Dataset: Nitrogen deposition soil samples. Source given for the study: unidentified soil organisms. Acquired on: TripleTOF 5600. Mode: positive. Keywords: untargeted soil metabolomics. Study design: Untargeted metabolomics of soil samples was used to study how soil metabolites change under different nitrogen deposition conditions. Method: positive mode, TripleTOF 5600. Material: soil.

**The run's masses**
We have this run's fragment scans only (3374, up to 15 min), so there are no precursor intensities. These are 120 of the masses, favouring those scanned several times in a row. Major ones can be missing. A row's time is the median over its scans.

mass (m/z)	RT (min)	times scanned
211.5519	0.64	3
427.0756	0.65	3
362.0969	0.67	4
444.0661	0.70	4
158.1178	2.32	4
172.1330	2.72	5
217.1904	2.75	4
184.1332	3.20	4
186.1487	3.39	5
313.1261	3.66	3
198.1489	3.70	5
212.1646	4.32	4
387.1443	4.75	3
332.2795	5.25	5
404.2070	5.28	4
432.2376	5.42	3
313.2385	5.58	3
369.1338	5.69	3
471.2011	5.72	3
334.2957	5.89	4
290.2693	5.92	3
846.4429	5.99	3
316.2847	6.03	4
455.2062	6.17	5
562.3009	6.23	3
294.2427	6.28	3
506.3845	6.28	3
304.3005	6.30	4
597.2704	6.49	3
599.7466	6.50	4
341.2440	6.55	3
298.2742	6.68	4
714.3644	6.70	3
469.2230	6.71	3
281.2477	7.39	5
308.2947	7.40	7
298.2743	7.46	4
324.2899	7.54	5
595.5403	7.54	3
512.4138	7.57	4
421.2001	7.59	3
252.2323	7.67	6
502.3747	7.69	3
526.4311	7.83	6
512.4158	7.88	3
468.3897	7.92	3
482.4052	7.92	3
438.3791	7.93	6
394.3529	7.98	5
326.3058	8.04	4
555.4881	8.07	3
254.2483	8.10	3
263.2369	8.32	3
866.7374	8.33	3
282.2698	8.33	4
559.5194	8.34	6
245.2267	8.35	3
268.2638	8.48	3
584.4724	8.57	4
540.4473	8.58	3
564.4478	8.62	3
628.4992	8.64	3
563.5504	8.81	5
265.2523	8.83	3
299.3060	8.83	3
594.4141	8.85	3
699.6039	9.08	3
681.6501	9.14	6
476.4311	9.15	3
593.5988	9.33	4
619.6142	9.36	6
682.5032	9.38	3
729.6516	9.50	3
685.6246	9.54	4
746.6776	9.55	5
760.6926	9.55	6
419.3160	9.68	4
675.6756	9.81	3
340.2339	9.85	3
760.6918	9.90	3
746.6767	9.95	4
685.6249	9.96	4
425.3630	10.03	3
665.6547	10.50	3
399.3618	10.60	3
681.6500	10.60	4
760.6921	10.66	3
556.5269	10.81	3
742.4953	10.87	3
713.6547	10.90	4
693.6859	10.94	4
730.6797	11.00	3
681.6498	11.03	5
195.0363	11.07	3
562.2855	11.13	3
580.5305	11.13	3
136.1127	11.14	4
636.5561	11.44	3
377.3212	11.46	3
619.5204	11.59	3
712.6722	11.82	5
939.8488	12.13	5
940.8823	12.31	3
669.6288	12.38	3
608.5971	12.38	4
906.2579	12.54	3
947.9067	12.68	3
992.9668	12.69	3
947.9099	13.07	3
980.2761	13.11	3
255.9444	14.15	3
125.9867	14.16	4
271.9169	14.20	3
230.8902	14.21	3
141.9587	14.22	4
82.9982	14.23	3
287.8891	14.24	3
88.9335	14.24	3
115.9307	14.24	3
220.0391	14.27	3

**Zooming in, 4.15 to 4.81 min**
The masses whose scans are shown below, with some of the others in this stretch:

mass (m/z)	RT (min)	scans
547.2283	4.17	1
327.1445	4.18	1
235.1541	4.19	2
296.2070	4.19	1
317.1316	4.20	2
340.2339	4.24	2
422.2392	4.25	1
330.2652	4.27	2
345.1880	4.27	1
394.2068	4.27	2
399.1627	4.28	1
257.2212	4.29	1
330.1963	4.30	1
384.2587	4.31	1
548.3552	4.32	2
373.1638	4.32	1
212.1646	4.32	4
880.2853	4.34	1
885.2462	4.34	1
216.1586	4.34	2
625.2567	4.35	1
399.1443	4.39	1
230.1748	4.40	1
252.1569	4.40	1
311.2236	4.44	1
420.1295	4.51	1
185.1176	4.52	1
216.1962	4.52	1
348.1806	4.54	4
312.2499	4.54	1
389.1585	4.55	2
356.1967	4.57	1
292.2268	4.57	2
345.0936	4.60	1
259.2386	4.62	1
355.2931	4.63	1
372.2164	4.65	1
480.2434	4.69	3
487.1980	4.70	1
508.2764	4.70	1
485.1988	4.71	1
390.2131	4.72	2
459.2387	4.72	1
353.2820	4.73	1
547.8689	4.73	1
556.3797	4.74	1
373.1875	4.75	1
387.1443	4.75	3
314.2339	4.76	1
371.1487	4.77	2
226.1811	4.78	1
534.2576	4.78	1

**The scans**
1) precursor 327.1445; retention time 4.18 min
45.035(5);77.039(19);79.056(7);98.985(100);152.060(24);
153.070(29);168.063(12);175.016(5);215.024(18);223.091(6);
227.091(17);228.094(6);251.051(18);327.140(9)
Tentative composition C14H24NaO7+. Another ion of the same compound would help confirm this. (p = 0.67)

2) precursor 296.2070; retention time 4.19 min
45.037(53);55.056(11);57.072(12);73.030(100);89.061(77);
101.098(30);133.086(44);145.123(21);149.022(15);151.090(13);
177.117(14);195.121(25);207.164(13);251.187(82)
Ion C13H30NO6+, likely [M+NH4]+ of C13H26O6; structure open. (p = 0.92).
Possible structures for C13H26O6 [M+NH4]+ (probability):
  CCCCOCCOCCOCCOCCOC=O (in silico), p=0.22
  something else, p=0.78

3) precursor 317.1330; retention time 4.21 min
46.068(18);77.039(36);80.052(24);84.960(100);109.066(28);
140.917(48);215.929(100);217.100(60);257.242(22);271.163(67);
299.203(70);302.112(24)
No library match. Formula: undetermined. Fragments with one fitting formula: 109.066 C7H9O+, 77.039 C6H5+.

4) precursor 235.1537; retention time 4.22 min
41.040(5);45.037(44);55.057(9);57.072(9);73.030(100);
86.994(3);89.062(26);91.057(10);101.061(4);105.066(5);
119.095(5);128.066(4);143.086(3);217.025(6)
The ion is C11H23O5+. Another ion of the same compound would help confirm this. (p = 0.96)

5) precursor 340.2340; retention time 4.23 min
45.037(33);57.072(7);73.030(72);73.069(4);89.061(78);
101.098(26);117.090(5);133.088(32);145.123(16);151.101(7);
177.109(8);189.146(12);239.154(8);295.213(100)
Fragments: 295.213 C14H31O6+, 145.123 C8H17O2+, 133.088 C6H13O3+, 101.098 C6H13O+, 89.061 C4H9O2+, 73.030 C3H5O2+. Ion C15H34NO7+, likely [M+NH4]+ of C15H30O7; structure open. (p = 0.91).
Possible structures for C15H30O7 [M+NH4]+ (probability):
  CCCCOCCOCCOCCOCCOCCOC=O (in silico), p=0.23
  something else, p=0.77

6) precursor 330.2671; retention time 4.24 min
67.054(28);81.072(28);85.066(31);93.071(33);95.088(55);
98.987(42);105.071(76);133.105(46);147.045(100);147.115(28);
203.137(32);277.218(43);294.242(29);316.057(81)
The ion is C18H36NO4+. This scan alone may not settle the call. Some main peaks are unassigned, so the spectrum may be mixed.

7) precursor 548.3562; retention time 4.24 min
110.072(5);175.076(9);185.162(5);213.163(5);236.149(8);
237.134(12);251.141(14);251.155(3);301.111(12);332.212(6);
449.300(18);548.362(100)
Tentative composition C27H46N7O5+. This scan alone may not settle the call. (p = 0.77)

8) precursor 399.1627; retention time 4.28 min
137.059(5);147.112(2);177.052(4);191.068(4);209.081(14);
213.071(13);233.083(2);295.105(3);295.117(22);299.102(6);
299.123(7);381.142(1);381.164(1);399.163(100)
Tentative composition C17H28NaO9+. (p = 0.59).
Possible structures for C17H28O9 [M+Na]+ (probability):
  COC(=O)CC(C)OC(=O)CC(C)OC(=O)CC(C)OC(=O)CC(C)O (in silico), p=0.13
  something else, p=0.87

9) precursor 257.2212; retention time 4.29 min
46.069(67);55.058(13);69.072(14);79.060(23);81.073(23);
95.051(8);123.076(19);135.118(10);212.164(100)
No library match. Formula: undetermined. Losses from the precursor: C2H7N to 212.164.

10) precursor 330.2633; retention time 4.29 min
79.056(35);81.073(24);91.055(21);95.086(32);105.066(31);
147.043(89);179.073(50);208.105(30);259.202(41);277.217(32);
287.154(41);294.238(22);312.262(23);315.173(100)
Tentative composition C18H36NO4+.

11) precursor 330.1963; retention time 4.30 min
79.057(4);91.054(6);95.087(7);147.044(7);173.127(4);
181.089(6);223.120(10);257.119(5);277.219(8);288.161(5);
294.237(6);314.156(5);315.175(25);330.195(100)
Assigned product ions: 95.087 C7H11+, 91.054 C7H7+. Tentatively new fuchsin free base, CC1=CC(=C(c2ccc(N)c(C)c2)c2ccc(N)c(C)c2)C=CC1=N (C22H23N3, [M+H]+).

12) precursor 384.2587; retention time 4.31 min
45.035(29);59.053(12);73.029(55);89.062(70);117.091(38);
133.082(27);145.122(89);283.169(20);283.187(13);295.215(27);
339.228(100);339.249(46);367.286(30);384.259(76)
Tentative composition C17H38NO8+. This scan alone may not settle the call. (p = 0.73)

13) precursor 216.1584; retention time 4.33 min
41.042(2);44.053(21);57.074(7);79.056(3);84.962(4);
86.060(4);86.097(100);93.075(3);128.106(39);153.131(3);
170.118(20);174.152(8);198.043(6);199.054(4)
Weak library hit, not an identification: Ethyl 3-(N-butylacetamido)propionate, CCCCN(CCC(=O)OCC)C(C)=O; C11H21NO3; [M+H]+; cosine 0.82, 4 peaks. Ranked ion formulas (unconfirmed): C11H22NO3+ 0.48. Losses from the precursor: C2H6O to 170.118. Fragments with one fitting formula: 86.097 C5H12N+.

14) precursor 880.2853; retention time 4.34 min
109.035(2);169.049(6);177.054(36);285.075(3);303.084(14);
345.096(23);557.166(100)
Tentatively COc1cc(C=CC(=O)OCC2OC(COC(C)=O)(OC3OC(COC(C)=O)C(OC(C)=O)C(O)C3OC(C)=O)C(OC(=O)C=Cc3ccc(O)c(OC)c3)C2O)ccc1O or a related isomer (C40H46O21, [M+NH4]+). (p = 0.54)

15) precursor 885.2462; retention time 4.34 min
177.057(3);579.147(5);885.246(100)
Appears at about the same time as scan 14, and together they fit one molecule, C40H46O21, as [M+NH4]+ there and [M+Na]+ here. Tentatively COc1cc(C=CC(=O)OCC2OC(COC(C)=O)(OC3OC(COC(C)=O)C(OC(C)=O)C(O)C3OC(C)=O)C(OC(=O)C=Cc3ccc(O)c(OC)c3)C2O)ccc1O or a related isomer (C40H46O21, [M+Na]+). Another ion of the same compound would help confirm this. (p = 0.51)

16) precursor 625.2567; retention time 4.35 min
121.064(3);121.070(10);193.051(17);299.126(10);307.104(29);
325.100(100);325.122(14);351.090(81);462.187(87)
[M+H]+ of C36H36N2O8; probably Grossamide or its isomer, COc1cc(C2Oc3c(OC)cc(C=CC(=O)NCCc4ccc(O)cc4)cc3C2C(=O)NCCc2ccc(O)cc2)ccc1O or a near isomer. (p = 0.86).
Possible structures for C36H36N2O8 [M+H]+ (probability):
  Grossamide or its isomer, COc1cc(C2Oc3c(OC)cc(C=CC(=O)NCCc4ccc(O)cc4)cc3C2C(=O)NCCc2ccc(O)cc2)ccc1O, p=0.25
  COc1cc(O)cc(C2Oc3c(OC)cc(C=CC(=O)NCCc4ccc(O)cc4)cc3C2C(=O)NCCc2ccc(O)cc2)c1, p=0.03
  something else, p=0.72

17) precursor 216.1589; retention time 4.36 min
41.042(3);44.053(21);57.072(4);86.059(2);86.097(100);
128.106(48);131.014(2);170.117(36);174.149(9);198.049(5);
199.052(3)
Ethyl 3-(N-butylacetamido)propionate, C11H21NO3, [M+H]+, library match (level 2). SMILES CCCCN(CCC(=O)OCC)C(C)=O

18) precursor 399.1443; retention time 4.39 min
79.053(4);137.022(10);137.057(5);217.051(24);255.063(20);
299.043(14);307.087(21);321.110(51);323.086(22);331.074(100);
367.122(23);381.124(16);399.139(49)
The ion is C22H23O7+. This scan alone may not settle the call. Some main peaks are unassigned, so the spectrum may be mixed.

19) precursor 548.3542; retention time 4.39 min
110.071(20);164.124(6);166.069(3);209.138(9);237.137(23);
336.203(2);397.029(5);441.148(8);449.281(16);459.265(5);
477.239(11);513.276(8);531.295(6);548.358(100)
Ion C27H46N7O5+, likely [M+H]+ of C27H45N7O5; structure open. This scan alone may not settle the call. (p = 0.74)

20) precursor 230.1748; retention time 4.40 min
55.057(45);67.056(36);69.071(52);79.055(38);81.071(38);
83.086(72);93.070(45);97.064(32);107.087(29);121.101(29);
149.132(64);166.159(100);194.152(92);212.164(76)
Peaks explained: 194.152 C12H20NO+, 166.159 C11H20N+. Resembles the [M+H]+ spectrum of Dodecanedioic acid (O=C(O)CCCCCCCCCCC(=O)O, m/z 231.1591); the precursor differs by +HN -O. Formula C12H23NO3, [M+H]+. The formula is firmer than the structure.

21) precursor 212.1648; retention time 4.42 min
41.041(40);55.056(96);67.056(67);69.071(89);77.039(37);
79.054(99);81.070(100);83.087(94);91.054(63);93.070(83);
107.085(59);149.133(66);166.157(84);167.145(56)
Elutes with scan 20, and the two masses fit one molecule, C12H23NO3, as [M+H]+ there and [M+H-H2O]+ here. The ion is then C12H22NO2+.
Possible structures (probability):
  12-amino-12-oxododecanoic acid, NC(=O)CCCCCCCCCCC(=O)O as [M+H-H2O]+ (in silico), p=0.06
  azacyclotridecane-2,13-dione, O=C1CCCCCCCCCCC(=O)N1 as [M+H]+, p=0.06
  something else, p=0.88

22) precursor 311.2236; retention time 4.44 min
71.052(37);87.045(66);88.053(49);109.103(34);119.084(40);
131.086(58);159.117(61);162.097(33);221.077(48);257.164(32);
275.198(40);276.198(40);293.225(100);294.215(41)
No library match. Formula: undetermined. Fragments with one fitting formula: 109.103 C8H13+, 87.045 C4H7O2+.

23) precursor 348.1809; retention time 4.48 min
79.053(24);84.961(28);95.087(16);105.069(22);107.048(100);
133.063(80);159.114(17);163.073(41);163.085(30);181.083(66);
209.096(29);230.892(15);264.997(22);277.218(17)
Fragment formulas: 107.048 C7H7O+, 79.053 C6H7+. Ion C19H26NO5+, likely [M+H]+ of C19H25NO5; structure open.

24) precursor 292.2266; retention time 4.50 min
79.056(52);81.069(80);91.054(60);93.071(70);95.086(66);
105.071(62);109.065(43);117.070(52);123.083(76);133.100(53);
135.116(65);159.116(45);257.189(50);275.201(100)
The ion is C18H30NO2+. (p = 0.97)

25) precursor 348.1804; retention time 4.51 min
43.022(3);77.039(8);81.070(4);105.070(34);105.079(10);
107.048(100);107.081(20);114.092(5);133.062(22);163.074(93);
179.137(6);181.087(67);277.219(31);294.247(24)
Peaks explained: 163.074 C10H11O2+, 107.048 C7H7O+. Ion C19H26NO5+, likely [M+NH4]+ of C19H22O5; structure open. (p = 0.86).
Possible structures for C19H22O5 [M+NH4]+ (probability):
  OCC(O)COc1ccc(Cc2ccc(OCC3CO3)cc2)cc1, p=0.59
  something else, p=0.41

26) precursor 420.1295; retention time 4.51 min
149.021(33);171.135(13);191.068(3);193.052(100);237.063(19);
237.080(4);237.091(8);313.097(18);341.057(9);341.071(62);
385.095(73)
The ion is C20H22NO9+. This scan alone may not settle the call. (p = 0.97)

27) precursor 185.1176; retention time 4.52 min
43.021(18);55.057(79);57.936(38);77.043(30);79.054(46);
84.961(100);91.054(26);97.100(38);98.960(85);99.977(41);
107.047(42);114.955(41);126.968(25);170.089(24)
Tentative composition C10H17O3+. The call may need more than this one scan. Some main peaks are unassigned, so the spectrum may be mixed.

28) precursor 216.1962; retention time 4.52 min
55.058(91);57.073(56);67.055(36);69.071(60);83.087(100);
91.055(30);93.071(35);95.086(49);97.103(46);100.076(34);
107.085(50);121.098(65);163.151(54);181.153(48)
The ion is C12H26NO2+. Some main peaks are unassigned, so the spectrum may be mixed.

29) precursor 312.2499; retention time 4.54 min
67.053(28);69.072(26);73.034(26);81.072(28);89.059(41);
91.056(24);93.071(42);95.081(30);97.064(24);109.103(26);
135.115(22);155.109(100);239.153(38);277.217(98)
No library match. Formula: undetermined. Fragments with one fitting formula: 109.103 C8H13+, 93.071 C7H9+, 89.059 C4H9O2+.

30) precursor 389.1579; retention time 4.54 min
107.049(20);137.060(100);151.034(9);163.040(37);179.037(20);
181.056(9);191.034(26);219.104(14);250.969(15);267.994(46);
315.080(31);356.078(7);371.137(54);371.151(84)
Peaks explained: 371.151 C21H23O6+, 219.104 C13H15O3+, 191.034 C10H7O4+, 163.040 C9H7O3+, 137.060 C8H9O2+, 107.049 C7H7O+. Ion C21H25O7+, likely [M+H]+ of C21H24O7; structure open. (p = 0.83).
Possible structures for C21H24O7 [M+H]+ (probability):
  Trachelogenin, COc1cc(CC2(O)C(=O)OCC2Cc2ccc(OC)c(OC)c2)ccc1O, p=0.39
  COc1cc(CC2C(=O)OCC2C(O)c2ccc(OC)c(OC)c2)ccc1O, p=0.07
  COc1c(C2COc3cc(O)cc(O)c3C2=O)ccc(O)c1CCC(C)(C)O, p=0.05
  something else, p=0.49

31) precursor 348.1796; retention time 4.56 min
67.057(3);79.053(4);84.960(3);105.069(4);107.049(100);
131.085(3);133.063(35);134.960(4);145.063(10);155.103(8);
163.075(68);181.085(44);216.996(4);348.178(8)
Assigned product ions: 181.085 C10H13O3+, 163.075 C10H11O2+, 107.049 C7H7O+. Ion C19H26NO5+, likely [M+NH4]+ of C19H22O5; structure open. (p = 0.89).
Possible structures for C19H22O5 [M+NH4]+ (probability):
  OCC(O)COc1ccc(Cc2ccc(OCC3CO3)cc2)cc1, p=0.59
  something else, p=0.41

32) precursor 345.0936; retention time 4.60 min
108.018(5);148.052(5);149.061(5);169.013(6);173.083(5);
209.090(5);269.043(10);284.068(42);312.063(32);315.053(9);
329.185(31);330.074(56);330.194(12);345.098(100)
Assigned ions: 315.053 C16H11O7+, 269.043 C15H9O5+, 169.013 C7H5O5+, 149.061 C9H9O2+. Ion C18H17O7+, likely [M+H]+ of C18H16O7; structure open. (p = 0.89).
Possible structures for C18H16O7 [M+H]+ (probability):
  Cirsilineol, COc1cc(-c2cc(=O)c3c(O)c(OC)c(OC)cc3o2)ccc1O, p=0.16
  Eupatorin, COc1ccc(-c2cc(=O)c3c(O)c(OC)c(OC)cc3o2)cc1O, p=0.06
  Eupatilin, COc1ccc(-c2cc(=O)c3c(O)c(OC)c(O)cc3o2)cc1OC, p=0.04
  something else, p=0.74

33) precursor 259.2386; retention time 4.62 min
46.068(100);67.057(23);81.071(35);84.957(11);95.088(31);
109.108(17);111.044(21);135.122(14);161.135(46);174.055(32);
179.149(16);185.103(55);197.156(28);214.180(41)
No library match. Formula: undetermined. Losses from the precursor: C2H7N to 214.180. Fragments with one fitting formula: 81.071 C6H9+.

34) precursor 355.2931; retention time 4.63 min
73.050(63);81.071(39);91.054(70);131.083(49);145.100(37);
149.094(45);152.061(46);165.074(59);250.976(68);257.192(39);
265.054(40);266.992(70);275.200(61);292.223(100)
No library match. Formula: undetermined. Fragments with one fitting formula: 81.071 C6H9+.

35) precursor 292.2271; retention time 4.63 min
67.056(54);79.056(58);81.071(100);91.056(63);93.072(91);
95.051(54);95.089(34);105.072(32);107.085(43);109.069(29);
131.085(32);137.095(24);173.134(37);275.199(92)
Peaks explained: 275.199 C18H27O2+, 81.071 C6H9+, 79.056 C6H7+. Tentative composition C18H30NO2+. (p = 0.88)

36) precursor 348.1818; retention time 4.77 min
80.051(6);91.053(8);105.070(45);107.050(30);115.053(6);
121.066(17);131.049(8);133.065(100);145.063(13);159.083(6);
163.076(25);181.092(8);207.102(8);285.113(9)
Assigned ions: 133.065 C9H9O+, 105.070 C8H9+. Ion C19H26NO5+, likely [M+NH4]+ of C19H22O5; structure open. (p = 0.73).
Possible structures for C19H22O5 [M+NH4]+ (probability):
  OCC(O)COc1ccc(Cc2ccc(OCC3CO3)cc2)cc1, p=0.09
  OCC(O)COc1ccccc1Cc1ccccc1OCC1CO1, p=0.06
  OCC(O)COc1ccccc1Cc1ccc(OCC2CO2)cc1, p=0.05
  something else, p=0.80

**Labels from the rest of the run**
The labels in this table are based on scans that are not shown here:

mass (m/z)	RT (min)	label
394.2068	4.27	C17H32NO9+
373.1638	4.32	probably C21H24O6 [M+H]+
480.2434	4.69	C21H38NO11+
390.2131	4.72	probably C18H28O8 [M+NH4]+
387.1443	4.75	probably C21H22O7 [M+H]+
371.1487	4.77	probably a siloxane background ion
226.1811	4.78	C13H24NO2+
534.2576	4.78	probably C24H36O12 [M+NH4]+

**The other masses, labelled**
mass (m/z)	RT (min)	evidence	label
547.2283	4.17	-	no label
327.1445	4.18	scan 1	tentatively C14H24NaO7+
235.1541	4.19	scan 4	probably C11H23O5+
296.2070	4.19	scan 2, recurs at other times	probably C13H26O6 [M+NH4]+ (perhaps background, or a peak's tail)
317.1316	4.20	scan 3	no label
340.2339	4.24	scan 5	probably C15H30O7 [M+NH4]+
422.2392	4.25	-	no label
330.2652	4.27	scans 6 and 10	probably C18H36NO4+ (the spectrum may be mixed)
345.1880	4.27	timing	probably [M+Na]+ of the molecule that gives 340.2339 (C15H30O7)
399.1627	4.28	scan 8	tentatively C17H28NaO9+
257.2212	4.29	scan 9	no label
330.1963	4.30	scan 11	tentatively new fuchsin free base, C22H23N3 [M+H]+, usually a lab contaminant
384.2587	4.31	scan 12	tentatively C17H38NO8+
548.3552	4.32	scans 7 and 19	probably C27H45N7O5 [M+H]+
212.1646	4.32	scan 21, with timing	probably [M+H-H2O]+ of the molecule that gives 230.1748 (C12H23NO3)
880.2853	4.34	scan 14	tentatively COc1cc(C=CC(=O)OCC2OC(COC(C)=O)(OC3OC(COC(C)=O)C(OC(C)=O)C(O)C3OC(C)=O)C(OC(=O)C=Cc3ccc(O)c(OC)c3)C2O)ccc1O or an isomer, C40H46O21 [M+NH4]+
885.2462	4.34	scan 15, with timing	probably [M+Na]+ of the molecule that gives 880.2853 (C40H46O21)
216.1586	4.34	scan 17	putatively Ethyl 3-(N-butylacetamido)propionate, C11H21NO3 [M+H]+
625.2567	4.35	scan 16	likely Grossamide or its isomer, C36H36N2O8 [M+H]+
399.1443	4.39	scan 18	probably C22H23O7+ (the spectrum may be mixed)
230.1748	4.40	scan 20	probably C12H23NO3 [M+H]+
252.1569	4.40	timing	probably [M+Na]+ of the molecule that gives 230.1748 (C12H23NO3)
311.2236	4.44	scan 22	no label
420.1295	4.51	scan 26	probably C20H22NO9+
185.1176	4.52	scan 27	tentatively C10H17O3+ (the spectrum may be mixed)
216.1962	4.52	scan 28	probably C12H26NO2+ (the spectrum may be mixed)
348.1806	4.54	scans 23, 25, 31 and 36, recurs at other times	probably C19H25NO5 [M+H]+ (perhaps background, or a peak's tail)
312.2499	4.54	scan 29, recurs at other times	no label (perhaps background, or a peak's tail)
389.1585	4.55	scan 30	probably C21H24O7 [M+H]+
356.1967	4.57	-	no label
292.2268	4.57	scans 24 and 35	C18H30NO2+
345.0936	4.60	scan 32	probably C18H16O7 [M+H]+
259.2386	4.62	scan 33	no label
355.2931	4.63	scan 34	no label
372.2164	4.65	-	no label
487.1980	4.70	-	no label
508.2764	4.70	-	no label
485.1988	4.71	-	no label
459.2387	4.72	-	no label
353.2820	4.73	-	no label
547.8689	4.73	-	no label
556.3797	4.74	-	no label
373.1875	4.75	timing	probably [M+H]+ of the molecule that gives 390.2131 (C18H28O8)
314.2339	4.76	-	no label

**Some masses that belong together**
- At 4.24 min, 2 masses probably come from one molecule, C15H30O7: 340.2339 [M+NH4]+ and 345.1880 [M+Na]+.
- At 4.34 min, 2 masses probably come from one molecule, tentatively COc1cc(C=CC(=O)OCC2OC(COC(C)=O)(OC3OC(COC(C)=O)C(OC(C)=O)C(O)C3OC(C)=O)C(OC(=O)C=Cc3ccc(O)c(OC)c3)C2O)ccc1O or an isomer (C40H46O21): 880.2853 [M+NH4]+ and 885.2462 [M+Na]+.
- At 4.40 min, 3 masses probably come from one molecule, C12H23NO3: 230.1748 [M+H]+, 252.1569 [M+Na]+ and 212.1646 [M+H-H2O]+.
- At 4.72 min, 2 masses probably come from one molecule, C18H28O8: 390.2131 [M+NH4]+ and 373.1875 [M+H]+.